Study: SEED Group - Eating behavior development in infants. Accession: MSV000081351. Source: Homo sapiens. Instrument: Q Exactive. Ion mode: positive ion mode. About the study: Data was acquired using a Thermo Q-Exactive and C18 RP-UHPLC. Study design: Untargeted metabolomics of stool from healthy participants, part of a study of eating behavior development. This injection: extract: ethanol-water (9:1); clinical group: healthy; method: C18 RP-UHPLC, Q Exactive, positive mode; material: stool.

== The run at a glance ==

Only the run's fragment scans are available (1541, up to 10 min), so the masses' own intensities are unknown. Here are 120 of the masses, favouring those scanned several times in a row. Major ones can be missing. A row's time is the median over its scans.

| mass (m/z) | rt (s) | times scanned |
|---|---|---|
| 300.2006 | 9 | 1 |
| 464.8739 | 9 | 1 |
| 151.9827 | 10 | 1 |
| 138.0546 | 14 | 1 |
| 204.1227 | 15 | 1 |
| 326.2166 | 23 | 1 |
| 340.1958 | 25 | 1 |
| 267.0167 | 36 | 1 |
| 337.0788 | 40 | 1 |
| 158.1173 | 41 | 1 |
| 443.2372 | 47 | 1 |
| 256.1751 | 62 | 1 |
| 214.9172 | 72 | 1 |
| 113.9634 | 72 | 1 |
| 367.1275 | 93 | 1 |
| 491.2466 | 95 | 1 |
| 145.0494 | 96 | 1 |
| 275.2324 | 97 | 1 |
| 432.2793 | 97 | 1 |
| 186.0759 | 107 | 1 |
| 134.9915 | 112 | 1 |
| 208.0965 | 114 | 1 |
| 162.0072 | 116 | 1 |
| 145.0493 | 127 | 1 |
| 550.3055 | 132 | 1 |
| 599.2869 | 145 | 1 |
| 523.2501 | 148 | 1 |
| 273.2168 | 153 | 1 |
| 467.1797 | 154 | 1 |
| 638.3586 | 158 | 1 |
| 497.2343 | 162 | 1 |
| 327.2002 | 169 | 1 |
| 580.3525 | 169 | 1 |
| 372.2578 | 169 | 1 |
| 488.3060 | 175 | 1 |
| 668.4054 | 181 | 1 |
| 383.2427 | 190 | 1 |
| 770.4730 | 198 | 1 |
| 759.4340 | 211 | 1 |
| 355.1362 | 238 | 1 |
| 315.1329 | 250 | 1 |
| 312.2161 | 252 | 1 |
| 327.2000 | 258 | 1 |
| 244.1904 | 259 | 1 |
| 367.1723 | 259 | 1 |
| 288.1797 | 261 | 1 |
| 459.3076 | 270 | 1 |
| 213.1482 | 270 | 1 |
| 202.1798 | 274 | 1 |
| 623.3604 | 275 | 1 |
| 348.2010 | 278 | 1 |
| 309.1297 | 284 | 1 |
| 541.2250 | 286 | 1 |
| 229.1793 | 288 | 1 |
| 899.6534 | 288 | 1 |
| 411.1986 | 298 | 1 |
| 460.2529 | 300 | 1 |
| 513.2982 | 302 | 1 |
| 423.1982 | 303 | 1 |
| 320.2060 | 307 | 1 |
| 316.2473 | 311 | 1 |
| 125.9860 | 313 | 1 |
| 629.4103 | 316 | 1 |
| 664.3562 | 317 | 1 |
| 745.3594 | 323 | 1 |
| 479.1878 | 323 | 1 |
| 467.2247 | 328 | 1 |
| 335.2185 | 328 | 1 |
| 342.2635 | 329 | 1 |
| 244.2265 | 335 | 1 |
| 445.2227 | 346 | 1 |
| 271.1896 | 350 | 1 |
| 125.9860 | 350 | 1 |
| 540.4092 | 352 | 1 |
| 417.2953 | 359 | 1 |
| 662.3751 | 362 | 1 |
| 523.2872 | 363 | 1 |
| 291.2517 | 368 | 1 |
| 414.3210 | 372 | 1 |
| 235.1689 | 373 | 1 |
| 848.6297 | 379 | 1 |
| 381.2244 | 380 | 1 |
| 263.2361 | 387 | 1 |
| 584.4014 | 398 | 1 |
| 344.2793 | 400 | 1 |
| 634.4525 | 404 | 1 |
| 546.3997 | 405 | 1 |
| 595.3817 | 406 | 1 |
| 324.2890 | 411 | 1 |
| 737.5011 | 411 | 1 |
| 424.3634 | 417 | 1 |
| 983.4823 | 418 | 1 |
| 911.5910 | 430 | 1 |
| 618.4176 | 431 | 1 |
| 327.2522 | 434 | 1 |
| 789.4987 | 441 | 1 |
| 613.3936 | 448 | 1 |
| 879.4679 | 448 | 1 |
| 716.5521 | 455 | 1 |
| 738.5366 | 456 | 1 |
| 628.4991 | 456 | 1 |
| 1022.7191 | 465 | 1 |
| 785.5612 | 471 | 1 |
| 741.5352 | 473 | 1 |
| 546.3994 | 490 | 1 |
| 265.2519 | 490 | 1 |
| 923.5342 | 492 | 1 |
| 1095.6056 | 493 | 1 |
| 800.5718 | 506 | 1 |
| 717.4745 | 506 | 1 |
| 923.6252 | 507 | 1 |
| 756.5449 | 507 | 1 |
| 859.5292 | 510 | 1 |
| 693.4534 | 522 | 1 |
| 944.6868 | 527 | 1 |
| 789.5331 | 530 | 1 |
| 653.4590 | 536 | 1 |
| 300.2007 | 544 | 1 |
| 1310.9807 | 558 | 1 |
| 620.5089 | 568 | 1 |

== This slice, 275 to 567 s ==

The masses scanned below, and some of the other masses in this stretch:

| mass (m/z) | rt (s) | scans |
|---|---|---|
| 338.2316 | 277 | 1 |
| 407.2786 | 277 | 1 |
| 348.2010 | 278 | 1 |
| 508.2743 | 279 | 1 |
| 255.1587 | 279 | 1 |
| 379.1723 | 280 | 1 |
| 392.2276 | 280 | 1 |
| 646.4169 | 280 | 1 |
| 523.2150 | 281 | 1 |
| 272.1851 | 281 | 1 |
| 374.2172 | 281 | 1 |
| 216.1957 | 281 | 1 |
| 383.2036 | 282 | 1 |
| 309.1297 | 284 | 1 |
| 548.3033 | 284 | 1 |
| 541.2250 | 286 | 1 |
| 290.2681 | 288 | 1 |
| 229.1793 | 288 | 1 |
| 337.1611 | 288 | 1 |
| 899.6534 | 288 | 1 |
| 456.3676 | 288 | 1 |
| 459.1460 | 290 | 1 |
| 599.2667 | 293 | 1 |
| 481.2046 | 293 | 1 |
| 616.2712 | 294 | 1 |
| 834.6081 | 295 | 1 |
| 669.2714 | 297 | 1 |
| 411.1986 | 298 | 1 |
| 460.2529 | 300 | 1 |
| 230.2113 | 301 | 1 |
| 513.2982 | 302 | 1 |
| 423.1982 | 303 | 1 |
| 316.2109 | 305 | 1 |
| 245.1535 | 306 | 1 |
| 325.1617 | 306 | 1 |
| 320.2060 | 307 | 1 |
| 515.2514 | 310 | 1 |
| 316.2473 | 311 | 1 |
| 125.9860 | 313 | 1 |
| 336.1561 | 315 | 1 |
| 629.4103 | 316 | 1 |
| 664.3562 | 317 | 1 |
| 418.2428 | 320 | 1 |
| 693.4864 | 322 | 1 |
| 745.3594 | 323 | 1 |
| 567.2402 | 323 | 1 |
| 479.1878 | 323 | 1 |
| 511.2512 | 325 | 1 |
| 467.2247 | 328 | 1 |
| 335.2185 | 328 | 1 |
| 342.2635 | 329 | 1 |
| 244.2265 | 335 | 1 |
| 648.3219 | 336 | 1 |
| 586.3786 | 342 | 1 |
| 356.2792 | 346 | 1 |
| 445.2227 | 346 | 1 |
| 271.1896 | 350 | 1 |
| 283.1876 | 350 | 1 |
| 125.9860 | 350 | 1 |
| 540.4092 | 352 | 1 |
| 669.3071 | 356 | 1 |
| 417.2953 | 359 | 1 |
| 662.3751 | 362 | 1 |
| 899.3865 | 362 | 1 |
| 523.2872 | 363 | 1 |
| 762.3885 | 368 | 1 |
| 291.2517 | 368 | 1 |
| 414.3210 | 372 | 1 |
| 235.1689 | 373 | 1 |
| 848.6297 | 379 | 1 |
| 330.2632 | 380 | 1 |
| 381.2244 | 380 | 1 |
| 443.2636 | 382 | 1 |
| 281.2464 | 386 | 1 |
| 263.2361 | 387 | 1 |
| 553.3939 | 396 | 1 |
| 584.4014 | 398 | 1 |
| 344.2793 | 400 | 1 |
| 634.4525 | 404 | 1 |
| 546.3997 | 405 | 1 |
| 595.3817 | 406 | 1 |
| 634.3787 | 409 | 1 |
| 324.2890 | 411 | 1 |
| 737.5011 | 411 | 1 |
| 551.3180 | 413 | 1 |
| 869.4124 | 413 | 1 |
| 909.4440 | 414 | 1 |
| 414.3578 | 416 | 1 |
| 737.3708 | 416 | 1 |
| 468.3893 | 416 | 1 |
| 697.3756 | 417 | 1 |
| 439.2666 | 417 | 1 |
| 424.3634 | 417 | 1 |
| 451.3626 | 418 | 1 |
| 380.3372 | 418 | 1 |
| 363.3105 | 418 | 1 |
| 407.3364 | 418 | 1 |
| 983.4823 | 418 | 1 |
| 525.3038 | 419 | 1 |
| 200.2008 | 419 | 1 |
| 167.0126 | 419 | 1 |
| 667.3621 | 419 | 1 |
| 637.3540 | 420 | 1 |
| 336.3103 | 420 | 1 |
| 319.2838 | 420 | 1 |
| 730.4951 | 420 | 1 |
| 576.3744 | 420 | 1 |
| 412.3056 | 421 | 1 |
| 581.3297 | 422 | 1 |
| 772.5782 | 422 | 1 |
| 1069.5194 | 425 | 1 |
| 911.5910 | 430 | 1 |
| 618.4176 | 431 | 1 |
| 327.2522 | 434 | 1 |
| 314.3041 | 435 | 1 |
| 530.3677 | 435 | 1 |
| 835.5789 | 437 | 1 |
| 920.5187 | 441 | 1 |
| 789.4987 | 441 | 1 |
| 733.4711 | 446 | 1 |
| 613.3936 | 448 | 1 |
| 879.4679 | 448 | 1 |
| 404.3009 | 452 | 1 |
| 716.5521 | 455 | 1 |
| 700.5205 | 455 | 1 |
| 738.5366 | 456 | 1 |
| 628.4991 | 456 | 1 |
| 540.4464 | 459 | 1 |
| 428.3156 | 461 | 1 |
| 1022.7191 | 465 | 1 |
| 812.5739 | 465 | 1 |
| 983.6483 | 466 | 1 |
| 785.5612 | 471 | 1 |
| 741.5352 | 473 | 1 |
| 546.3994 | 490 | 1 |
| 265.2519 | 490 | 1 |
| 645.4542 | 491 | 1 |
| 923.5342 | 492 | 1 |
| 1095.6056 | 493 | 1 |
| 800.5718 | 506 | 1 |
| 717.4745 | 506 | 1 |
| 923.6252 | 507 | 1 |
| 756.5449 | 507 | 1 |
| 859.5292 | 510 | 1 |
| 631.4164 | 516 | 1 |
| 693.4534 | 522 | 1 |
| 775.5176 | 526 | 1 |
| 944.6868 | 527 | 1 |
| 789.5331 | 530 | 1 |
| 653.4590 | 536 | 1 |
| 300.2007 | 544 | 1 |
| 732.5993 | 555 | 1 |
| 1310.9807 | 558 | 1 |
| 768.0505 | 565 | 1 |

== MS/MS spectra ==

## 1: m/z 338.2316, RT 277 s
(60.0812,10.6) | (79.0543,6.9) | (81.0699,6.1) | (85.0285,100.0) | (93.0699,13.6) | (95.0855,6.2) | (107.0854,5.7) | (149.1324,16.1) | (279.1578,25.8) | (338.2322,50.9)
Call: Level 3: CAR 12:3 | C19H31NO4 | [M+H]+.
Annotated peaks:
- 60.0812 C3H10N+
- 79.0543 C6H7+
- 81.0699 C6H9+
- 85.0285 C4H5O2+
- 93.0699 C7H9+
- 95.0855 C7H11+
- 107.0854 C8H11+
- 149.1324 C11H17+
- 279.1578 C16H23O4+
- 338.2322 C19H32NO4+ (precursor)

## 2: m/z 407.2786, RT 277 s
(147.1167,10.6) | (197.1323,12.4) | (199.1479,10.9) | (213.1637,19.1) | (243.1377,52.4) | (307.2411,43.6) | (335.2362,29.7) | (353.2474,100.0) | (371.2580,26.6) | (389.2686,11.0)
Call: [M+H]+, C24H38O5, CC(CCC(=O)O)C1CCC2C3C(O)CC4CC(O)CCC4(C)C3CC(=O)C12C, 3-alpha-7-beta-12-keto [level 2]. Compound class: Lipids and lipid-like molecules / Steroids and steroid derivatives.
Annotated peaks:
- 147.1167 C11H15+
- 197.1323 C15H17+
- 199.1479 C15H19+
- 213.1637 C16H21+
- 307.2411 C23H31+
- 335.2362 C24H31O+
- 353.2474 C24H33O2+
- 371.2580 C24H35O3+
- 389.2686 C24H37O4+

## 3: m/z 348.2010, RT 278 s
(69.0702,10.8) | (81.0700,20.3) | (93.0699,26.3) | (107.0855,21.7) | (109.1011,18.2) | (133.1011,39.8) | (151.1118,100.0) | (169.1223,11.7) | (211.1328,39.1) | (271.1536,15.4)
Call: Likely formula C16H26O7 ([M+NH4]+, ion C16H30NO7+).
Annotated peaks:
- 69.0702 C5H9+
- 81.0700 C6H9+
- 93.0699 C7H9+
- 107.0855 C8H11+
- 109.1011 C8H13+
- 151.1118 C10H15O+
- 169.1223 C10H17O2+
- 211.1328 C12H19O3+
- 271.1536 C14H23O5+

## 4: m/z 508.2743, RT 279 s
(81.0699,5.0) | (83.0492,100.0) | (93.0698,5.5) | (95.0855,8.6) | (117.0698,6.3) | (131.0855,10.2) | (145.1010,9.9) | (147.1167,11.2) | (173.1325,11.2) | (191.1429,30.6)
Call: Likely formula C23H38O11 ([M+NH4]+, ion C23H42NO11+).
Annotated peaks:
- 81.0699 C6H9+
- 83.0492 C5H7O+
- 93.0698 C7H9+
- 95.0855 C7H11+
- 117.0698 C9H9+
- 131.0855 C10H11+
- 145.1010 C11H13+
- 147.1167 C11H15+
- 173.1325 C13H17+
- 191.1429 C13H19O+

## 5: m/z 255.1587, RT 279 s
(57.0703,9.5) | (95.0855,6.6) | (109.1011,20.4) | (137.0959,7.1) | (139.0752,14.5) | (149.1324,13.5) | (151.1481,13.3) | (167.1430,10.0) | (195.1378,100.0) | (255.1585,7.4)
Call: The ion is C14H23O4+.
Annotated peaks:
- 57.0703 C4H9+
- 95.0855 C7H11+
- 109.1011 C8H13+
- 137.0959 C9H13O+
- 139.0752 C8H11O2+
- 149.1324 C11H17+
- 151.1481 C11H19+
- 167.1430 C11H19O+
- 195.1378 C12H19O2+
- 255.1585 C14H23O4+ (precursor)

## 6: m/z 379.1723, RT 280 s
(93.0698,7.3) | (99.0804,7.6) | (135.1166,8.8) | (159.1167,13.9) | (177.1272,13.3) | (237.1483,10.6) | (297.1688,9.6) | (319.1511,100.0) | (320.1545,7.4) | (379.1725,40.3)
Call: Likely formula C18H28O7 ([M+Na]+, ion C18H28NaO7+).
Annotated peaks:
- 93.0698 C7H9+
- 99.0804 C6H11O+
- 135.1166 C10H15+
- 159.1167 C12H15+
- 177.1272 C12H17O+
- 237.1483 C14H21O3+
- 297.1688 C16H25O5+
- 319.1511 C16H24NaO5+
- 379.1725 C18H28NaO7+ (precursor)

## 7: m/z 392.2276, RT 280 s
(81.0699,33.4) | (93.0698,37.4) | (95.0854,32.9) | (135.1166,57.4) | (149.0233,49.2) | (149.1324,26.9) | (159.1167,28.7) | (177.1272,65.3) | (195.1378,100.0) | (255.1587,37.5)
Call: Likely formula C18H30O8 ([M+NH4]+, ion C18H34NO8+). Likely class: Carboxylic acids and derivatives.
Annotated peaks:
- 81.0699 C6H9+
- 93.0698 C7H9+
- 95.0854 C7H11+
- 135.1166 C10H15+
- 149.0233 C8H5O3+
- 149.1324 C11H17+
- 159.1167 C12H15+
- 177.1272 C12H17O+
- 195.1378 C12H19O2+
- 255.1587 C14H23O4+

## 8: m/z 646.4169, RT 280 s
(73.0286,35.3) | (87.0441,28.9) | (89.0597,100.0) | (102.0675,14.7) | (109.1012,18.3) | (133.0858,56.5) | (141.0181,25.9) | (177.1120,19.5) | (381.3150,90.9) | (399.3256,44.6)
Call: Likely formula C33H56O11 ([M+NH4]+, ion C33H60NO11+). Likely class: Steroids and steroid derivatives.
Annotated peaks:
- 73.0286 C3H5O2+
- 87.0441 C4H7O2+
- 89.0597 C4H9O2+
- 109.1012 C8H13+
- 141.0181 C6H5O4+
- 177.1120 C8H17O4+

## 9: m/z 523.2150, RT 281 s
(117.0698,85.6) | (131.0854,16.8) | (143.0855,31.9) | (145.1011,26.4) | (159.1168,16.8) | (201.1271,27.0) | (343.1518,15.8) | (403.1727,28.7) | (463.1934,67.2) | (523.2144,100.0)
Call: Likely formula C24H36O11 ([M+Na]+, ion C24H36NaO11+).
Annotated peaks:
- 117.0698 C9H9+
- 131.0854 C10H11+
- 143.0855 C11H11+
- 145.1011 C11H13+
- 159.1168 C12H15+
- 201.1271 C14H17O+
- 343.1518 C18H24NaO5+
- 403.1727 C20H28NaO7+
- 463.1934 C22H32NaO9+
- 523.2144 C24H36NaO11+ (precursor)

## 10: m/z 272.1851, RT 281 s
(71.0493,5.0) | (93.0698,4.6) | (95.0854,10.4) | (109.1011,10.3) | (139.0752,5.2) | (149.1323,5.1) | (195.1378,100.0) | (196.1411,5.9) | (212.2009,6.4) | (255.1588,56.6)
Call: The ion is C14H26NO4+.
Annotated peaks:
- 71.0493 C4H7O+
- 93.0698 C7H9+
- 95.0854 C7H11+
- 109.1011 C8H13+
- 139.0752 C8H11O2+
- 149.1323 C11H17+
- 195.1378 C12H19O2+
- 255.1588 C14H23O4+

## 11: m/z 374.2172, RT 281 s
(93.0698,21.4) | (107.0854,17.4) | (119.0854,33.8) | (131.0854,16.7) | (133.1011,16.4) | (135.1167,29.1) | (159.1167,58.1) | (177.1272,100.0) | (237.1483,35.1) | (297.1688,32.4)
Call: Elutes with scan 6, and together they fit one molecule, C18H28O7, as [M+Na]+ there and [M+NH4]+ here. That would make the ion C18H32NO7+.
Annotated peaks:
- 93.0698 C7H9+
- 107.0854 C8H11+
- 119.0854 C9H11+
- 131.0854 C10H11+
- 135.1167 C10H15+
- 159.1167 C12H15+
- 177.1272 C12H17O+
- 237.1483 C14H21O3+
- 297.1688 C16H25O5+

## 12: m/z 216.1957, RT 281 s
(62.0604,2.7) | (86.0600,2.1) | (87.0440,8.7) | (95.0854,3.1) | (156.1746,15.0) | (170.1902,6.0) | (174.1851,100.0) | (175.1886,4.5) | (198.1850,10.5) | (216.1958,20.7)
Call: Likely formula C12H25NO2 ([M+H]+, ion C12H26NO2+). Likely class: Carboxylic acids and derivatives.
Annotated peaks:
- 87.0440 C4H7O2+
- 156.1746 C10H22N+
- 170.1902 C11H24N+
- 174.1851 C10H24NO+
- 198.1850 C12H24NO+
- 216.1958 C12H26NO2+ (precursor)
Chance of each structure for C12H25NO2 [M+H]+:
- CCCCCCCCN(CCO)C(C)=O (in silico) 20%
- something else 80%

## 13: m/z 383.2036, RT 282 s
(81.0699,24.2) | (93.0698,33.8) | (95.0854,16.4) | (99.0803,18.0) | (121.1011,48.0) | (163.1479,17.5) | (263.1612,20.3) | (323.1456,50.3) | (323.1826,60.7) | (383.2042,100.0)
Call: Likely formula C18H32O7 ([M+Na]+, ion C18H32NaO7+).
Annotated peaks:
- 81.0699 C6H9+
- 93.0698 C7H9+
- 95.0854 C7H11+
- 99.0803 C6H11O+
- 121.1011 C9H13+
- 163.1479 C12H19+
- 263.1612 C14H24NaO3+
- 323.1456 C15H24NaO6+
- 323.1826 C16H28NaO5+
- 383.2042 C18H32NaO7+ (precursor)

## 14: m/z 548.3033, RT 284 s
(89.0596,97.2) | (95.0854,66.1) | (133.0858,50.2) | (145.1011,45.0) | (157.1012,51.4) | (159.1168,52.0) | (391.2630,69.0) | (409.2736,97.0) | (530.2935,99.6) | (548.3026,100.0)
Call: The ion is C30H46NO6S+.
Annotated peaks:
- 95.0854 C7H11+
- 145.1011 C11H13+
- 157.1012 C12H13+
- 159.1168 C12H15+
- 391.2630 C27H35O2+
- 409.2736 C27H37O3+
- 530.2935 C30H44NO5S+
- 548.3026 C30H46NO6S+ (precursor)

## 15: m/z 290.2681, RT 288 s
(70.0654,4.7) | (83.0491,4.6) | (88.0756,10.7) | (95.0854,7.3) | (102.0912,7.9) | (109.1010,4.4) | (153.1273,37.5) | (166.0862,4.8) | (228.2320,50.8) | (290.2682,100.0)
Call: The ion is C16H36NO3+.
Annotated peaks:
- 70.0654 C4H8N+
- 83.0491 C5H7O+
- 88.0756 C4H10NO+
- 95.0854 C7H11+
- 102.0912 C5H12NO+
- 109.1010 C8H13+
- 153.1273 C10H17O+
- 228.2320 C14H30NO+
- 290.2682 C16H36NO3+ (precursor)

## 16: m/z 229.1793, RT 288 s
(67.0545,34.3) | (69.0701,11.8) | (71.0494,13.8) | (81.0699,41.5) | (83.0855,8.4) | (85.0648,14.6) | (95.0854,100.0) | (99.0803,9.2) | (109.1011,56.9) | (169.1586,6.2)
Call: Likely formula C13H24O3 ([M+H]+, ion C13H25O3+).
Annotated peaks:
- 67.0545 C5H7+
- 69.0701 C5H9+
- 71.0494 C4H7O+
- 81.0699 C6H9+
- 83.0855 C6H11+
- 85.0648 C5H9O+
- 95.0854 C7H11+
- 99.0803 C6H11O+
- 109.1011 C8H13+
- 169.1586 C11H21O+

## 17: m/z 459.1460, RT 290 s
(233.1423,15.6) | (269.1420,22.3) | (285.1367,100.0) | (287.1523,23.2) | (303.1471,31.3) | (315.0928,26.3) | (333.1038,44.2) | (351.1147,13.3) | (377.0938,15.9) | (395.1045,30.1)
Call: Not annotated.

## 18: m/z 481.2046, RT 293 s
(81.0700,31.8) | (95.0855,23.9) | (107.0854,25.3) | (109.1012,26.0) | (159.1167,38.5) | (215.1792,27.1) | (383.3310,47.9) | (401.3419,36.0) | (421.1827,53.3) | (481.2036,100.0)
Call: Likely formula C22H34O10 ([M+Na]+, ion C22H34NaO10+).
Annotated peaks:
- 81.0700 C6H9+
- 95.0855 C7H11+
- 107.0854 C8H11+
- 109.1012 C8H13+
- 159.1167 C12H15+
- 215.1792 C16H23+
- 421.1827 C20H30NaO8+
- 481.2036 C22H34NaO10+ (precursor)

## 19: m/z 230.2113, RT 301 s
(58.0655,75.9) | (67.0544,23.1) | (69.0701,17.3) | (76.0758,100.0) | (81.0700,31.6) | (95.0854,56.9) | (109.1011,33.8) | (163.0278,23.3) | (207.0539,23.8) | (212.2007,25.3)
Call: Likely formula C13H27NO2 ([M+H]+, ion C13H28NO2+).
Annotated peaks:
- 58.0655 C3H8N+
- 67.0544 C5H7+
- 69.0701 C5H9+
- 76.0758 C3H10NO+
- 81.0700 C6H9+
- 95.0854 C7H11+
- 109.1011 C8H13+
- 212.2007 C13H26NO+
Chance of each structure for C13H27NO2 [M+H]+:
- N-(2-hydroxypropyl)decanamide, CCCCCCCCCC(=O)NCC(C)O 45%
- N-(2-hydroxyethyl)-N-methyldecanamide, CCCCCCCCCC(=O)N(C)CCO 4%
- something else 51%

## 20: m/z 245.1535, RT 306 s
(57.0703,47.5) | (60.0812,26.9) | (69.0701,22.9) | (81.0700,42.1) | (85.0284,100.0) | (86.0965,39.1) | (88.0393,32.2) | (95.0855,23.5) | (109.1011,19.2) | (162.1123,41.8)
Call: Fragments with one fitting formula: 109.1011 C8H13+, 95.0855 C7H11+, 86.0965 C5H12N+, 85.0284 C4H5O2+, 81.0700 C6H9+, 69.0701 C5H9+, 60.0812 C3H10N+, 57.0703 C4H9+. Commonly read as 86.0965 (leucine or isoleucine immonium), 85.0284 (the acylcarnitine marker), though other structures fit.

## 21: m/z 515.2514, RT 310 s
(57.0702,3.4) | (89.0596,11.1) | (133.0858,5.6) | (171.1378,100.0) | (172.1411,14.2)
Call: Ion formula probably C22H43O11S+. Another ion of the same compound would help confirm this.
Annotated peaks:
- 89.0596 C4H9O2+
- 171.1378 C10H19O2+

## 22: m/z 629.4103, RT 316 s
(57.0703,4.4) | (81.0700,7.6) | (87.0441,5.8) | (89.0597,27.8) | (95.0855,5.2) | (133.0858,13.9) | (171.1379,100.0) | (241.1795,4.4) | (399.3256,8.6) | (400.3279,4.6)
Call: Likely formula C30H60O13 ([M+H]+, ion C30H61O13+). Likely class: Fatty Acyls.
Annotated peaks:
- 57.0703 C4H9+
- 81.0700 C6H9+
- 87.0441 C4H7O2+
- 89.0597 C4H9O2+
- 95.0855 C7H11+
- 171.1379 C10H19O2+
- 241.1795 C14H25O3+
Chance of each structure for C30H60O13 [M+H]+:
- CCCCCCCC(=O)OCCOCCOCCOCCOCCOCCOCCOCCOCCOCCOCCO 44%
- CCCCC(CC)C(=O)OCCOCCOCCOCCOCCOCCOCCOCCOCCOCCOCCO 12%
- something else 44%

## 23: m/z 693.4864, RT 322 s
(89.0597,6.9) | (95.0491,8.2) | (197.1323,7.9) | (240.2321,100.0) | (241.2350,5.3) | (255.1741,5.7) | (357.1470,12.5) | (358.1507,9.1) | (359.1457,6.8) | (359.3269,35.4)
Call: Fragments with one fitting formula: 95.0491 C6H7O+, 89.0597 C4H9O2+.

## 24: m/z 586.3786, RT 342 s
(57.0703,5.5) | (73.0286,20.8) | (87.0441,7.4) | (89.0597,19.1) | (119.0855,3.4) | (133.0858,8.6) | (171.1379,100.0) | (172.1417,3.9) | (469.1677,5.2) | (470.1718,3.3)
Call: Likely formula C27H52O12 ([M+NH4]+, ion C27H56NO12+). Likely class: Carboxylic acids and derivatives.
Annotated peaks:
- 57.0703 C4H9+
- 73.0286 C3H5O2+
- 87.0441 C4H7O2+
- 89.0597 C4H9O2+
- 171.1379 C10H19O2+
Chance of each structure for C27H52O12 [M+NH4]+:
- CCCCCCCC(=O)OCCOCCOCCOCCOCCOCCOCCOCCOCCC(=O)O 48%
- CCCCC(CC)C(=O)OCCOCCOCCOCCOCCOCCOCCOCCOCCC(=O)O 18%
- CCCCCCCC(=O)OCCOCCOCCOCCOCCOCCOCCOCCOCC(=O)OC 4%
- something else 30%

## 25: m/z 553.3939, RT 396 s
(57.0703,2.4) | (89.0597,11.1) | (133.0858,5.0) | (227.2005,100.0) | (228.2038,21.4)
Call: The ion is C28H57O10+.
Annotated peaks:
- 89.0597 C4H9O2+
- 227.2005 C14H27O2+

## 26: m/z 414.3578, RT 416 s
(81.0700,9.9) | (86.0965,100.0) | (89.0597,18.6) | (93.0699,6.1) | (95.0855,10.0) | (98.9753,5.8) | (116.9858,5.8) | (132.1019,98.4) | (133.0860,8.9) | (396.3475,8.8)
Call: The ion is C24H48NO4+. Likely class: Carboxylic acids and derivatives.
Annotated peaks:
- 81.0700 C6H9+
- 86.0965 C5H12N+
- 93.0699 C7H9+
- 95.0855 C7H11+
- 132.1019 C6H14NO2+
- 396.3475 C24H46NO3+

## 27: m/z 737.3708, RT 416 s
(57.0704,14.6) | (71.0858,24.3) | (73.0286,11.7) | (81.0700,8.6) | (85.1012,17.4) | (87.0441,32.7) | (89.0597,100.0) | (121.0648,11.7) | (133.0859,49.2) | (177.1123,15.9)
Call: Ranked ion formulas (unconfirmed): C38H57O14+ 0.25; C33H57N2O16+ 0.12. Fragments with one fitting formula: 121.0648 C8H9O+, 89.0597 C4H9O2+, 87.0441 C4H7O2+, 85.1012 C6H13+, 81.0700 C6H9+, 73.0286 C3H5O2+, 71.0858 C5H11+, 57.0704 C4H9+. Commonly read as 89.0597 (polyethylene glycol unit), though other structures fit.

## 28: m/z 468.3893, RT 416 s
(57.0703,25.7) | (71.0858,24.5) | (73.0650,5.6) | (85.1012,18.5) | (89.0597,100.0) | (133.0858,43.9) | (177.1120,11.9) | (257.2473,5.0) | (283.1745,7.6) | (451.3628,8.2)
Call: [M+NH4]+ of C24H50O7; a weak lead is Hexaethylene glycol monododecyl ether, CCCCCCCCCCCCOCCOCCOCCOCCOCCOCCO or something close to it. Likely class: Organooxygen compounds.
Annotated peaks:
- 57.0703 C4H9+
- 71.0858 C5H11+
- 73.0650 C4H9O+
- 85.1012 C6H13+
- 257.2473 C16H33O2+
- 283.1745 C12H27O7+
- 451.3628 C24H51O7+

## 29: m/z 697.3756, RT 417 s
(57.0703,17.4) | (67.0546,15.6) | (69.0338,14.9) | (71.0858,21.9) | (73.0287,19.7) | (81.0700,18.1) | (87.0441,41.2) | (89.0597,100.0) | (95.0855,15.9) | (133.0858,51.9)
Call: Ranked ion formulas (unconfirmed): C36H57O13+ 0.18. Fragments with one fitting formula: 95.0855 C7H11+, 89.0597 C4H9O2+, 87.0441 C4H7O2+, 81.0700 C6H9+, 73.0287 C3H5O2+, 71.0858 C5H11+, 69.0338 C4H5O+, 67.0546 C5H7+, 57.0703 C4H9+. Commonly read as 89.0597 (polyethylene glycol unit), though other structures fit.

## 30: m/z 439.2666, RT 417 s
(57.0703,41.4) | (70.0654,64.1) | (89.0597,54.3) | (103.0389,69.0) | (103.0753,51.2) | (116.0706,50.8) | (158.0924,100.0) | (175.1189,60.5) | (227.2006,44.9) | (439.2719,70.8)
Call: Fragments with one fitting formula: 116.0706 C5H10NO2+, 103.0753 C5H11O2+, 103.0389 C4H7O3+, 89.0597 C4H9O2+, 70.0654 C4H8N+, 57.0703 C4H9+. Commonly read as 89.0597 (polyethylene glycol unit), 70.0654 (proline immonium), though other structures fit.

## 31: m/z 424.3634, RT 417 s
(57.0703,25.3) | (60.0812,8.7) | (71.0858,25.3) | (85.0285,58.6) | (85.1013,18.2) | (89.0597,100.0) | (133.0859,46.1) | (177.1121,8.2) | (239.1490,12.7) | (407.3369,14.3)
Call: [M+NH4]+ of C22H46O6; a weak lead is Laureth-5, CCCCCCCCCCCCOCCOCCOCCOCCOCCO or something close to it. Likely class: Organooxygen compounds.
Annotated peaks:
- 57.0703 C4H9+
- 71.0858 C5H11+
- 85.0285 C4H5O2+
- 85.1013 C6H13+
- 239.1490 C10H23O6+
- 407.3369 C22H47O6+

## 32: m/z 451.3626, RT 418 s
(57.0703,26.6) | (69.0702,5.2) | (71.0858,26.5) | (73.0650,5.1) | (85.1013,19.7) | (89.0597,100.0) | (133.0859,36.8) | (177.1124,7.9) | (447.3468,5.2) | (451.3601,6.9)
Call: Appears at about the same time as scan 28, and together they fit one molecule, C24H50O7, as [M+NH4]+ there and [M+H]+ here. [M+H]+ of C24H50O7; a weak lead is Hexaethylene glycol monododecyl ether, CCCCCCCCCCCCOCCOCCOCCOCCOCCOCCO or something close to it. Likely class: Organooxygen compounds.
Annotated peaks:
- 57.0703 C4H9+
- 69.0702 C5H9+
- 71.0858 C5H11+
- 73.0650 C4H9O+
- 85.1013 C6H13+
- 451.3601 C24H51O7+ (precursor)

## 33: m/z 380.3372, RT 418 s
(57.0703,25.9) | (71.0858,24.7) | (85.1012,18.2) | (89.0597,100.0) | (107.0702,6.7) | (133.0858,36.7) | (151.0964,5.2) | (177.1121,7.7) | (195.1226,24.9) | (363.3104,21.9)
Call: Likely 3,6,9,12-Tetraoxatetracosan-1-ol, CCCCCCCCCCCCOCCOCCOCCOCCO or a close isomer (C20H42O5, [M+NH4]+). Likely class: Organooxygen compounds.
Annotated peaks:
- 57.0703 C4H9+
- 71.0858 C5H11+
- 85.1012 C6H13+
- 107.0702 C4H11O3+
- 151.0964 C6H15O4+
- 195.1226 C8H19O5+
- 363.3104 C20H43O5+

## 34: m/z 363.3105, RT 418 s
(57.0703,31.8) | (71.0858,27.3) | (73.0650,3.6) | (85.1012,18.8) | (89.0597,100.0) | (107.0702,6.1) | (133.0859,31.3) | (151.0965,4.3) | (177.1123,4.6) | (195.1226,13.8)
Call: Comes out with scan 33, and together they fit one molecule, C20H42O5, as [M+NH4]+ there and [M+H]+ here. Putatively 3,6,9,12-Tetraoxatetracosan-1-ol (C20H42O5, [M+H]+): CCCCCCCCCCCCOCCOCCOCCOCCO The spectrum does not place double bonds or branches.
Annotated peaks:
- 57.0703 C4H9+
- 71.0858 C5H11+
- 73.0650 C4H9O+
- 85.1012 C6H13+
- 107.0702 C4H11O3+
- 151.0965 C6H15O4+
- 195.1226 C8H19O5+

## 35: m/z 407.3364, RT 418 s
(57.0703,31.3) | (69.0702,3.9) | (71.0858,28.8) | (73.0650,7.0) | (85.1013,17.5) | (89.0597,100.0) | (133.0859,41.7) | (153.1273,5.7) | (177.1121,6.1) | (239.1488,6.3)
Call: Comes out with scan 31, and the two masses fit one molecule, C22H46O6, as [M+NH4]+ there and [M+H]+ here. Level 2: Laureth-5 | C22H46O6 | [M+H]+ | C(CCC)CCCCCCCCOCCOCCOCCOCCOCCO The spectrum does not place double bonds or branches. (Organic oxygen compounds / Organooxygen compounds).
Annotated peaks:
- 57.0703 C4H9+
- 69.0702 C5H9+
- 71.0858 C5H11+
- 73.0650 C4H9O+
- 85.1013 C6H13+
- 239.1488 C10H23O6+

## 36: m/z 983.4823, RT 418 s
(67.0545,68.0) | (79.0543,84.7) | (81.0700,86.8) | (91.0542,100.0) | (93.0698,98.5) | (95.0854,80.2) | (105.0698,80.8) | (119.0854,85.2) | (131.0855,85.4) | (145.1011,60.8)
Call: Fragments with one fitting formula: 145.1011 C11H13+, 131.0855 C10H11+, 119.0854 C9H11+, 105.0698 C8H9+, 95.0854 C7H11+, 93.0698 C7H9+, 91.0542 C7H7+, 81.0700 C6H9+, 79.0543 C6H7+, 67.0545 C5H7+. Commonly read as 91.0542 (benzyl or tropylium), though other structures fit.

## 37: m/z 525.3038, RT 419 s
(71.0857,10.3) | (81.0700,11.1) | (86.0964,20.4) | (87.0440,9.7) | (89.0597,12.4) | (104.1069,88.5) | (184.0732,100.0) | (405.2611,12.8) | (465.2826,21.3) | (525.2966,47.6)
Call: Neutral losses: C2H4O2 to 465.2826. Fragments with one fitting formula: 104.1069 C5H14NO+, 89.0597 C4H9O2+, 87.0440 C4H7O2+, 86.0964 C5H12N+, 81.0700 C6H9+, 71.0857 C5H11+. Commonly read as 104.1069 (choline), though other structures fit.

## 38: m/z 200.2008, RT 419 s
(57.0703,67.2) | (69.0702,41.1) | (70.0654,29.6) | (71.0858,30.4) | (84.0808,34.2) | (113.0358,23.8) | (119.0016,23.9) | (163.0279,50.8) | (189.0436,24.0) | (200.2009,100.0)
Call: Likely formula C12H25NO ([M+H]+, ion C12H26NO+).
Annotated peaks:
- 57.0703 C4H9+
- 69.0702 C5H9+
- 70.0654 C4H8N+
- 71.0858 C5H11+
- 84.0808 C5H10N+
- 200.2009 C12H26NO+ (precursor)
Chance of each structure for C12H25NO [M+H]+:
- 1-nitrosododecane, CCCCCCCCCCCCN=O 10%
- something else 90%

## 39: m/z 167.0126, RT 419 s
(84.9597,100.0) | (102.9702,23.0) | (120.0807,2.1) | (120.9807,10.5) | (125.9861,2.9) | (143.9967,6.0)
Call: Likely inorganic or metal-containing ion.

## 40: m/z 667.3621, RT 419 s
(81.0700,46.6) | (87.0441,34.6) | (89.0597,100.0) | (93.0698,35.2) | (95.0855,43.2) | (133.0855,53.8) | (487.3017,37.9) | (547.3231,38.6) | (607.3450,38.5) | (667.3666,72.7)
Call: Ranked ion formulas (unconfirmed): C30H55N2O14+ 0.09. Neutral losses: C6H12O6 to 487.3017. Fragments with one fitting formula: 95.0855 C7H11+, 93.0698 C7H9+, 89.0597 C4H9O2+, 87.0441 C4H7O2+, 81.0700 C6H9+. Commonly read as 89.0597 (polyethylene glycol unit), though other structures fit.

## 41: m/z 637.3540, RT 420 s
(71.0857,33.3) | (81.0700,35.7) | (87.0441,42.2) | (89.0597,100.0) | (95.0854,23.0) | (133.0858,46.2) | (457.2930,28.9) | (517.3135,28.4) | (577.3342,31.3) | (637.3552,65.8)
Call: Ranked ion formulas (unconfirmed): C34H53O11+ 0.14. Neutral losses: C2H4O2 to 577.3342, C6H12O6 to 457.2930. Fragments with one fitting formula: 95.0854 C7H11+, 89.0597 C4H9O2+, 87.0441 C4H7O2+, 81.0700 C6H9+, 71.0857 C5H11+. Commonly read as 89.0597 (polyethylene glycol unit), though other structures fit.

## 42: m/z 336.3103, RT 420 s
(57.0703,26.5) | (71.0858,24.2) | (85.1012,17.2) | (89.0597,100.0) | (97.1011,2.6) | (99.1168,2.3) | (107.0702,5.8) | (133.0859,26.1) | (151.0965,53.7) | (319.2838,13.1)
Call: Likely Triethylene Glycol Monododecyl Ether, CCCCCCCCCCCCOCCOCCOCCO or a close isomer (C18H38O4, [M+NH4]+). Likely class: Organooxygen compounds.
Annotated peaks:
- 57.0703 C4H9+
- 71.0858 C5H11+
- 85.1012 C6H13+
- 107.0702 C4H11O3+
- 151.0965 C6H15O4+
- 319.2838 C18H39O4+

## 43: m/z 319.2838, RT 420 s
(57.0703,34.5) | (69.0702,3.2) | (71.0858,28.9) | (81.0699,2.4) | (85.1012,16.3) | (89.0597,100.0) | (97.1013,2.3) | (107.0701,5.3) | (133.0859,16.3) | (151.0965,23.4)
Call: Appears at about the same time as scan 42, and together they fit one molecule, C18H38O4, as [M+NH4]+ there and [M+H]+ here. Neutral formula C18H38O4 ([M+H]+); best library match Triethylene Glycol Monododecyl Ether, SMILES CCCCCCCCCCCCOCCOCCOCCO. Branching and double-bond position are not determined by this spectrum.
Annotated peaks:
- 57.0703 C4H9+
- 71.0858 C5H11+
- 85.1012 C6H13+
- 97.1013 C7H13+
- 107.0701 C4H11O3+
- 151.0965 C6H15O4+

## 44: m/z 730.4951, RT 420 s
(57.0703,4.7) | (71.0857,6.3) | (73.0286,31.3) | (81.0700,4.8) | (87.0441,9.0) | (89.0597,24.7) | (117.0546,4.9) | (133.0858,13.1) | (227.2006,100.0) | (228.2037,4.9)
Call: [M+NH4]+ of C35H68O14; a weak lead is CCCCCCCCCCCC(=O)OCCOCCOCCOCCOCCOCCOCCOCCOCCOCCOCCC(=O)O or something close to it.
Annotated peaks:
- 57.0703 C4H9+
- 71.0857 C5H11+
- 73.0286 C3H5O2+
- 81.0700 C6H9+
- 87.0441 C4H7O2+
- 89.0597 C4H9O2+
- 117.0546 C5H9O3+
- 227.2006 C14H27O2+
Chance of each structure for C35H68O14 [M+NH4]+:
- CCCCCCCCCCCC(=O)OCCOCCOCCOCCOCCOCCOCCOCCOCCOCCOCCC(=O)O 35%
- CCCCCCCCCCCC(=O)OCCOCCOCCOCCOCCOCCOCCOCCOCCOCCOCC(=O)OC 18%
- something else 47%

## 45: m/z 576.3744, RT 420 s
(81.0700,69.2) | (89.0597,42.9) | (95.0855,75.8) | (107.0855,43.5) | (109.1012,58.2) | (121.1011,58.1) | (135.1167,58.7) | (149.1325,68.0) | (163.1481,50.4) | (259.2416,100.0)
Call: Likely formula C29H50O10 ([M+NH4]+, ion C29H54NO10+).
Annotated peaks:
- 81.0700 C6H9+
- 89.0597 C4H9O2+
- 95.0855 C7H11+
- 107.0855 C8H11+
- 109.1012 C8H13+
- 121.1011 C9H13+
- 135.1167 C10H15+
- 149.1325 C11H17+
- 163.1481 C12H19+
- 259.2416 C19H31+

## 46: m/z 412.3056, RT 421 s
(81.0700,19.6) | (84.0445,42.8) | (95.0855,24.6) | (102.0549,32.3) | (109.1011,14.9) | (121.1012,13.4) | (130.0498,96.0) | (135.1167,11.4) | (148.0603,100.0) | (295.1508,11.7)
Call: A weak lead: FA 18:1 amide of glutamic acid, C23H41NO5, [M+H]+.
Annotated peaks:
- 81.0700 C6H9+
- 84.0445 C4H6NO+
- 95.0855 C7H11+
- 102.0549 C4H8NO2+
- 109.1011 C8H13+
- 121.1012 C9H13+
- 130.0498 C5H8NO3+
- 135.1167 C10H15+
- 148.0603 C5H10NO4+

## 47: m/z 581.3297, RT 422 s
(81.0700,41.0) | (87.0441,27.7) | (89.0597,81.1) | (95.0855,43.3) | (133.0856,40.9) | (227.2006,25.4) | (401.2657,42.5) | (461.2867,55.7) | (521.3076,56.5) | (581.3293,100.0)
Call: Comes out with scan 45, and together they fit one molecule, C29H50O10, as [M+NH4]+ there and [M+Na]+ here. That would make the ion C29H50NaO10+.
Annotated peaks:
- 81.0700 C6H9+
- 87.0441 C4H7O2+
- 89.0597 C4H9O2+
- 95.0855 C7H11+
- 227.2006 C14H27O2+
- 401.2657 C23H38NaO4+
- 461.2867 C25H42NaO6+
- 521.3076 C27H46NaO8+
- 581.3293 C29H50NaO10+ (precursor)

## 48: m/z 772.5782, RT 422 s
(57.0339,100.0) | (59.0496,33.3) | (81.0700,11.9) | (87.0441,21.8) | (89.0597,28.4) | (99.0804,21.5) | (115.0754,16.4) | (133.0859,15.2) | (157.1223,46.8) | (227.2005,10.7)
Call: Ion formula probably C39H82NO13+.
Annotated peaks:
- 57.0339 C3H5O+
- 59.0496 C3H7O+
- 81.0700 C6H9+
- 87.0441 C4H7O2+
- 89.0597 C4H9O2+
- 99.0804 C6H11O+
- 115.0754 C6H11O2+
- 157.1223 C9H17O2+
- 227.2005 C14H27O2+
Chance of each structure for C39H78O13 [M+NH4]+:
- C=CCOC(C)COC(C)COC(C)COC(C)COC(C)COC(C)COC(C)COC(C)COC(C)COC(C)COC(C)COC(C)CO (in silico) 8%
- C=CCOCC(C)OCC(C)OCC(C)OCC(C)OCC(C)OCC(C)OCC(C)OCC(C)OCC(C)OCC(C)OCC(C)OCC(C)O (in silico) 4%
- something else 88%

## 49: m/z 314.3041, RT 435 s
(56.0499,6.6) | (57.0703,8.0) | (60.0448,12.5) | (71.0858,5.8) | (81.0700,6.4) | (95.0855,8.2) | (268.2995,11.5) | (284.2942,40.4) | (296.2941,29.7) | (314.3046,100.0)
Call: The ion is C19H40NO2+.
Annotated peaks:
- 56.0499 C3H6N+
- 57.0703 C4H9+
- 60.0448 C2H6NO+
- 71.0858 C5H11+
- 81.0700 C6H9+
- 95.0855 C7H11+
- 268.2995 C18H38N+
- 284.2942 C18H38NO+
- 296.2941 C19H38NO+
- 314.3046 C19H40NO2+ (precursor)
Chance of each structure for C19H39NO2 [M+H]+:
- 2-amino-1-hydroxynonadecan-3-one, CCCCCCCCCCCCCCCCC(=O)C(N)CO 10%
- something else 90%

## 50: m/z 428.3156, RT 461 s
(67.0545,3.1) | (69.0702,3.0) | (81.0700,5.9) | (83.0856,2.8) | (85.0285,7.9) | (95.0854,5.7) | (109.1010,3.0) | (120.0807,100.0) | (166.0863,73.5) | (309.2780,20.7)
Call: Likely formula C27H41NO3 ([M+H]+, ion C27H42NO3+). Likely class: Carboxylic acids and derivatives.
Annotated peaks:
- 81.0700 C6H9+
- 85.0285 C4H5O2+
- 95.0854 C7H11+
- 120.0807 C8H10N+
- 166.0863 C9H12NO2+
- 309.2780 C20H37O2+

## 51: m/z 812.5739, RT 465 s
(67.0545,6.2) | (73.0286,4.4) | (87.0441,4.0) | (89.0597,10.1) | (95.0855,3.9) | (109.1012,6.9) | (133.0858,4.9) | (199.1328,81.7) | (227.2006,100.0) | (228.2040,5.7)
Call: Likely formula C41H78O14 ([M+NH4]+, ion C41H82NO14+).
Annotated peaks:
- 67.0545 C5H7+
- 73.0286 C3H5O2+
- 89.0597 C4H9O2+
- 109.1012 C8H13+
- 199.1328 C11H19O3+
- 227.2006 C14H27O2+

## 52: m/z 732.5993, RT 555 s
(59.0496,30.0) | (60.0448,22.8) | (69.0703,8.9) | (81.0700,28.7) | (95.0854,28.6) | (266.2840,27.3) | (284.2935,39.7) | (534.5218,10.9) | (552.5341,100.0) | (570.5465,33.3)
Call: [M+H]+ of HexCer 35:0;O3, C41H81NO9.
Annotated peaks:
- 59.0496 C3H7O+
- 60.0448 C2H6NO+
- 69.0703 C5H9+
- 81.0700 C6H9+
- 95.0854 C7H11+
- 266.2840 C18H36N+
- 284.2935 C18H38NO+
- 534.5218 C35H68NO2+
- 552.5341 C35H70NO3+
- 570.5465 C35H72NO4+

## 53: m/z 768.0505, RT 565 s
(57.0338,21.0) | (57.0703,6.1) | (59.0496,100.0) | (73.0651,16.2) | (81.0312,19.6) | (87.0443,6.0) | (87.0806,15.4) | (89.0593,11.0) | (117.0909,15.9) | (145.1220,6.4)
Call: Fragments with one fitting formula: 117.0909 C6H13O2+, 89.0593 C4H9O2+, 87.0806 C5H11O+, 87.0443 C4H7O2+, 73.0651 C4H9O+, 59.0496 C3H7O+, 57.0703 C4H9+, 57.0338 C3H5O+.

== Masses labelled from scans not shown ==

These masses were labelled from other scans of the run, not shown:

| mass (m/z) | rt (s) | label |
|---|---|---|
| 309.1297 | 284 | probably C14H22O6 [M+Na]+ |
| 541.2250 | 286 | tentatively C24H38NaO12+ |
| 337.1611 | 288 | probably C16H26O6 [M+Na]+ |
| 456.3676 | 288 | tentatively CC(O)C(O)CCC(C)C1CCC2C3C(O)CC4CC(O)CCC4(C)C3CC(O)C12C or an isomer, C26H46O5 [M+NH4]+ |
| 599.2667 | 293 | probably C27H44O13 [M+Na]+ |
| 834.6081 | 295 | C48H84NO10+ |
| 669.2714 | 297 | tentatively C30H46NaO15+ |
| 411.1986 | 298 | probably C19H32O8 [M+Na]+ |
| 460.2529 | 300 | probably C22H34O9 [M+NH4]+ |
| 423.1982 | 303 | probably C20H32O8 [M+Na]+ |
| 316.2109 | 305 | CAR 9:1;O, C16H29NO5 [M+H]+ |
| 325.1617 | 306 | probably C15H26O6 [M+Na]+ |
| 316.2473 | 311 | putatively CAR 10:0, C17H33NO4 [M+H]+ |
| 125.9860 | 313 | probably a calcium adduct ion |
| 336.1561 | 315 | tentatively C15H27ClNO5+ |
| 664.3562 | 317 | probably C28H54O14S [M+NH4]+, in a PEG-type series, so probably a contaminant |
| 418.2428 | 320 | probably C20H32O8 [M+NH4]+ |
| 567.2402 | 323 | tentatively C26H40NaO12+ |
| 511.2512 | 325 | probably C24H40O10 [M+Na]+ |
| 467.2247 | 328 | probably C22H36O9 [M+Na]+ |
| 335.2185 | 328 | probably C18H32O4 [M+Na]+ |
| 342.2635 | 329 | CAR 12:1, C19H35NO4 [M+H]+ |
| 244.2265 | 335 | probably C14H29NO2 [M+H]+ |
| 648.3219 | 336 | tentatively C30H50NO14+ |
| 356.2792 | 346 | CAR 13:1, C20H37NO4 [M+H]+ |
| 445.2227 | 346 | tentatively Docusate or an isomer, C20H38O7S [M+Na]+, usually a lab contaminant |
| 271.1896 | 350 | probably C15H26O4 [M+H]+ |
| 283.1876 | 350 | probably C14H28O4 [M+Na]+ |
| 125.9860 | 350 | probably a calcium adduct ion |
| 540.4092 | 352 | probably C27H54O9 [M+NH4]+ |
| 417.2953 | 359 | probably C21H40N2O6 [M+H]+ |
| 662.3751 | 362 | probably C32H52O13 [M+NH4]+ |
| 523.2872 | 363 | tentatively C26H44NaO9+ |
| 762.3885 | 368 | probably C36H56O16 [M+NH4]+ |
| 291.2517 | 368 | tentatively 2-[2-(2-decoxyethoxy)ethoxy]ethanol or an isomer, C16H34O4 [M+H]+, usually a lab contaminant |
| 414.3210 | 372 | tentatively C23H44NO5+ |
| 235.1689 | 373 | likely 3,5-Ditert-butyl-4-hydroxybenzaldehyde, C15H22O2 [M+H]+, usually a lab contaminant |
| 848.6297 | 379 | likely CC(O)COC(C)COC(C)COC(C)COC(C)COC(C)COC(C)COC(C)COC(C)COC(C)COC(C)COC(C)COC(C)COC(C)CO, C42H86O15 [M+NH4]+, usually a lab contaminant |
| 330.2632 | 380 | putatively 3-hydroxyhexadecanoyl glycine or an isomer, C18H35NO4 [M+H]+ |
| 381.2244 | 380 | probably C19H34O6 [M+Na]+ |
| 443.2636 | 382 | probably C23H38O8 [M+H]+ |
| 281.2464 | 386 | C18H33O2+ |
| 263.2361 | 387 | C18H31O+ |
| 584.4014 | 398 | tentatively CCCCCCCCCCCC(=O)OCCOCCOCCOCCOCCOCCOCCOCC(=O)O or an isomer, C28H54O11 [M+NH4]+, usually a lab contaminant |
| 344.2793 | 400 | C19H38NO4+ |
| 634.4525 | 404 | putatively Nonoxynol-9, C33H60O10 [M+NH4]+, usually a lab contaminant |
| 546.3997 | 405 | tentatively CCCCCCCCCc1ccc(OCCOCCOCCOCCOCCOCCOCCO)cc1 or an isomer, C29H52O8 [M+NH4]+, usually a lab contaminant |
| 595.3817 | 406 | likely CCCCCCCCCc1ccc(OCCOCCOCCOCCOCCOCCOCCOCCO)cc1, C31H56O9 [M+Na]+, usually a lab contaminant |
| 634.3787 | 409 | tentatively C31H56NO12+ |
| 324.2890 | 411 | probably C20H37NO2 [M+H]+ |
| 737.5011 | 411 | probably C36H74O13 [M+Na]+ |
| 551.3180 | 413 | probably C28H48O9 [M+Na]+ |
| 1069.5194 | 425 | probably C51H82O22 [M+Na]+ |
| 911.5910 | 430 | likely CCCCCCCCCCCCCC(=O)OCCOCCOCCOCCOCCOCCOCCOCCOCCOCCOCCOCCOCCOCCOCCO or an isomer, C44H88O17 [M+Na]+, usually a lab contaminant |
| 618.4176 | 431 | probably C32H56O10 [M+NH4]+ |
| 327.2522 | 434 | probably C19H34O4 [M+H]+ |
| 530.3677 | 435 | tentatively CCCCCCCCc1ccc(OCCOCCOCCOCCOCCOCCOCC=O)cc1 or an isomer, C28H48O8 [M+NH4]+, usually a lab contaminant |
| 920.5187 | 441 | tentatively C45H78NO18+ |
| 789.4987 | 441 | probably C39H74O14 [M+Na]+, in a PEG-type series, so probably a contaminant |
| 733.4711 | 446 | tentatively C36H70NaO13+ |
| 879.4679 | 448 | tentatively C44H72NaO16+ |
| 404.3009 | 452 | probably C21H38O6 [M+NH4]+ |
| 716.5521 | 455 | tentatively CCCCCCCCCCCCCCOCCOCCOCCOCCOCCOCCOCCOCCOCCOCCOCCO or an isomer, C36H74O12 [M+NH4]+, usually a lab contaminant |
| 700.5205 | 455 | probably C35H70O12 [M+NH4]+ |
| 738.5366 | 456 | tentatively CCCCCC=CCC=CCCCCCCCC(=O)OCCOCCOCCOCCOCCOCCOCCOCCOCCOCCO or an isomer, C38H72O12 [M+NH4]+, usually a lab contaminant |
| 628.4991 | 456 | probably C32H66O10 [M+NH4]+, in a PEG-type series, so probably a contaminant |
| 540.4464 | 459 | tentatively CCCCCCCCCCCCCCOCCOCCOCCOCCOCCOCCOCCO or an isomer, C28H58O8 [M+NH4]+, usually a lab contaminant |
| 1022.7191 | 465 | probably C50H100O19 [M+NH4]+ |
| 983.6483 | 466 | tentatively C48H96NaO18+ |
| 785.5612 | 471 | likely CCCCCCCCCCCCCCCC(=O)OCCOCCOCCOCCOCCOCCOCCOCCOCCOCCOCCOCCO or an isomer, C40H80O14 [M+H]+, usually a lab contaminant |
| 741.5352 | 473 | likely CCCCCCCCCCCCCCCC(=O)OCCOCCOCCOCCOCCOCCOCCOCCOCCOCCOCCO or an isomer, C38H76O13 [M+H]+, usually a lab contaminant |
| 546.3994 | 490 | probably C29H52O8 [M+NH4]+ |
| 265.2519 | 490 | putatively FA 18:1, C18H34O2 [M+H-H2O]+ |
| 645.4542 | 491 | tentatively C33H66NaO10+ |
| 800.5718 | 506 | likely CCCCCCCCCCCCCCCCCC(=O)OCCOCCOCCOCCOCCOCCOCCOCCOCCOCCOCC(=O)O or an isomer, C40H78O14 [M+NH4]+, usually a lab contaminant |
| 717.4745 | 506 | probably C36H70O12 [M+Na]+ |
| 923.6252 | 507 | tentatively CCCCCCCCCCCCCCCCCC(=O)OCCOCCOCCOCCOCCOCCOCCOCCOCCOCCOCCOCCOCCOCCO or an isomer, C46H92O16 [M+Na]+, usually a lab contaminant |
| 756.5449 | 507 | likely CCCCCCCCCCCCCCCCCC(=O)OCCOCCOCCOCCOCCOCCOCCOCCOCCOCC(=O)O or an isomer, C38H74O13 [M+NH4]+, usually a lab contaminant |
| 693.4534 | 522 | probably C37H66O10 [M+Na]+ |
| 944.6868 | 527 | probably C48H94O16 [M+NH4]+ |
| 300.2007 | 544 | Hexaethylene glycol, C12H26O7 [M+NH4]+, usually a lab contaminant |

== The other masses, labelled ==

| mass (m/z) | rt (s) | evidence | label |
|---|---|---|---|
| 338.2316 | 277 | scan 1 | CAR 12:3, C19H31NO4 [M+H]+ |
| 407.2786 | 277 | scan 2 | putatively 3-alpha-7-beta-12-keto, C24H38O5 [M+H]+ |
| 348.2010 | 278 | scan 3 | probably C16H26O7 [M+NH4]+ |
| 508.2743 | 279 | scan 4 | probably C23H38O11 [M+NH4]+ |
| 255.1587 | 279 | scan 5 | C14H23O4+ |
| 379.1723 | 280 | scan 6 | probably C18H28O7 [M+Na]+ |
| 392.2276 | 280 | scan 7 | probably C18H30O8 [M+NH4]+ |
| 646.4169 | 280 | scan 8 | probably C33H56O11 [M+NH4]+ |
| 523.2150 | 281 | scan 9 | probably C24H36O11 [M+Na]+ |
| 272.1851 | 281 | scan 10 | C14H26NO4+ |
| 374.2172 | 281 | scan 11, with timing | probably [M+NH4]+ of the molecule that gives 379.1723 (C18H28O7) |
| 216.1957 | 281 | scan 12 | probably C12H25NO2 [M+H]+ |
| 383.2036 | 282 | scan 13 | probably C18H32O7 [M+Na]+ |
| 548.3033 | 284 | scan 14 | C30H46NO6S+ |
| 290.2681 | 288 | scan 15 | C16H36NO3+ |
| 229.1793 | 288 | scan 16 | probably C13H24O3 [M+H]+ |
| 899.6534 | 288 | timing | probably [2M+Na]+ of the molecule that gives 456.3676 (C26H46O5) |
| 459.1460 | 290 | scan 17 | unassigned |
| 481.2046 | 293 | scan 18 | probably C22H34O10 [M+Na]+ |
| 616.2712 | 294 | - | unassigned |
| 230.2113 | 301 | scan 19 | probably C13H27NO2 [M+H]+ |
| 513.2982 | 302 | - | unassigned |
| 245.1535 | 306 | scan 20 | unassigned |
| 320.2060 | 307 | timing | probably [M+NH4]+ of the molecule that gives 325.1617 (C15H26O6) |
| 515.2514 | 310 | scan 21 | tentatively C22H43O11S+ |
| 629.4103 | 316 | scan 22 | probably C30H60O13 [M+H]+ |
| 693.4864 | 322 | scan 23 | unassigned |
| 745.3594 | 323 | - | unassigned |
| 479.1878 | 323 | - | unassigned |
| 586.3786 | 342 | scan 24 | probably C27H52O12 [M+NH4]+ |
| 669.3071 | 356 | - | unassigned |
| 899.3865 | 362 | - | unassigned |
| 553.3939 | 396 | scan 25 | C28H57O10+ |
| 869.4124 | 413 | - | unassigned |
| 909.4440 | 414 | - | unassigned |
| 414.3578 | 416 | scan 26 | C24H48NO4+ |
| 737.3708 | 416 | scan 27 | unassigned |
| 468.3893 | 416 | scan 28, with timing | probably [M+NH4]+ of the molecule that gives 451.3626 (tentatively Hexaethylene glycol monododecyl ether or an isomer), usually a lab contaminant |
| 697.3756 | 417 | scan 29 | unassigned |
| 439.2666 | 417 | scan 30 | unassigned |
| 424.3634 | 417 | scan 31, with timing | probably [M+NH4]+ of the molecule that gives 407.3364 (putatively Laureth-5 or an isomer), usually a lab contaminant |
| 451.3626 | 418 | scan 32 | tentatively Hexaethylene glycol monododecyl ether or an isomer, C24H50O7 [M+H]+, usually a lab contaminant |
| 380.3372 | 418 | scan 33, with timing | probably [M+NH4]+ of the molecule that gives 363.3105 (putatively 3,6,9,12-Tetraoxatetracosan-1-ol or an isomer), usually a lab contaminant |
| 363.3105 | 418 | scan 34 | putatively 3,6,9,12-Tetraoxatetracosan-1-ol or an isomer, C20H42O5 [M+H]+, usually a lab contaminant |
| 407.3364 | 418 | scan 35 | putatively Laureth-5 or an isomer, C22H46O6 [M+H]+, usually a lab contaminant |
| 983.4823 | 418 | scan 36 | unassigned |
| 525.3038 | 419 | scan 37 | unassigned |
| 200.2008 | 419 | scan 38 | probably C12H25NO [M+H]+ |
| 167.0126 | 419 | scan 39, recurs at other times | probably an inorganic or metal-containing ion (perhaps background, or a peak's tail) |
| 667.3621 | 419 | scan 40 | unassigned |
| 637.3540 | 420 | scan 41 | unassigned |
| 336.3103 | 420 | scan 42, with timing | probably [M+NH4]+ of the molecule that gives 319.2838 (putatively Triethylene Glycol Monododecyl Ether or an isomer), usually a lab contaminant |
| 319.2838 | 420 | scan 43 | putatively Triethylene Glycol Monododecyl Ether or an isomer, C18H38O4 [M+H]+, usually a lab contaminant |
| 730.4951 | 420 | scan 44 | tentatively CCCCCCCCCCCC(=O)OCCOCCOCCOCCOCCOCCOCCOCCOCCOCCOCCC(=O)O or an isomer, C35H68O14 [M+NH4]+, usually a lab contaminant |
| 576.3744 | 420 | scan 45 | probably C29H50O10 [M+NH4]+ |
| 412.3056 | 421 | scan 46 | tentatively FA 18:1 amide of glutamic acid, C23H41NO5 [M+H]+ |
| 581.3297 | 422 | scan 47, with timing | probably [M+Na]+ of the molecule that gives 576.3744 (C29H50O10) |
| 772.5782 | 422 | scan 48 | tentatively C39H82NO13+ |
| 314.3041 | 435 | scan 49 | C19H40NO2+ |
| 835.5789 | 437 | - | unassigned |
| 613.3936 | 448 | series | likely a PEG-type polymer or detergent, one of a series 44.026 Da apart in neutral mass |
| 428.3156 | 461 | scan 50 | probably C27H41NO3 [M+H]+ |
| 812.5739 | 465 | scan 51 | probably C41H78O14 [M+NH4]+ |
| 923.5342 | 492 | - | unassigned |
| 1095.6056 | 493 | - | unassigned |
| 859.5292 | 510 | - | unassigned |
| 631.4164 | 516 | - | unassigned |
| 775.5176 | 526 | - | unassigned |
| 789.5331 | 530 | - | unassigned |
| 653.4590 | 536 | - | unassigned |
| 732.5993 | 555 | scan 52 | HexCer 35:0;O3, C41H81NO9 [M+H]+ |
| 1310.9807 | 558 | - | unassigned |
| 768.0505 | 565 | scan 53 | unassigned |

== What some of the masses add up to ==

- At 280 s, 2 masses probably come from one molecule, C18H28O7: 379.1723 [M+Na]+ and 374.2172 [M+NH4]+.
- At 288 s, 2 masses probably come from one molecule, tentatively CC(O)C(O)CCC(C)C1CCC2C3C(O)CC4CC(O)CCC4(C)C3CC(O)C12C or an isomer (C26H46O5): 456.3676 [M+NH4]+ and 899.6534 [2M+Na]+.
- At 306 s, 2 masses probably come from one molecule, C15H26O6: 325.1617 [M+Na]+ and 320.2060 [M+NH4]+.
- At 418 s, 2 masses probably come from one molecule, tentatively Hexaethylene glycol monododecyl ether or an isomer (C24H50O7), usually a lab contaminant: 451.3626 [M+H]+ and 468.3893 [M+NH4]+.
- At 418 s, 2 masses probably come from one molecule, putatively 3,6,9,12-Tetraoxatetracosan-1-ol or an isomer (C20H42O5), usually a lab contaminant: 363.3105 [M+H]+ and 380.3372 [M+NH4]+.
- At 418 s, 2 masses probably come from one molecule, putatively Laureth-5 or an isomer (C22H46O6), usually a lab contaminant: 407.3364 [M+H]+ and 424.3634 [M+NH4]+.
- At 420 s, 2 masses probably come from one molecule, putatively Triethylene Glycol Monododecyl Ether or an isomer (C18H38O4), usually a lab contaminant: 319.2838 [M+H]+ and 336.3103 [M+NH4]+.
- At 420 s, 2 masses probably come from one molecule, C29H50O10: 576.3744 [M+NH4]+ and 581.3297 [M+Na]+.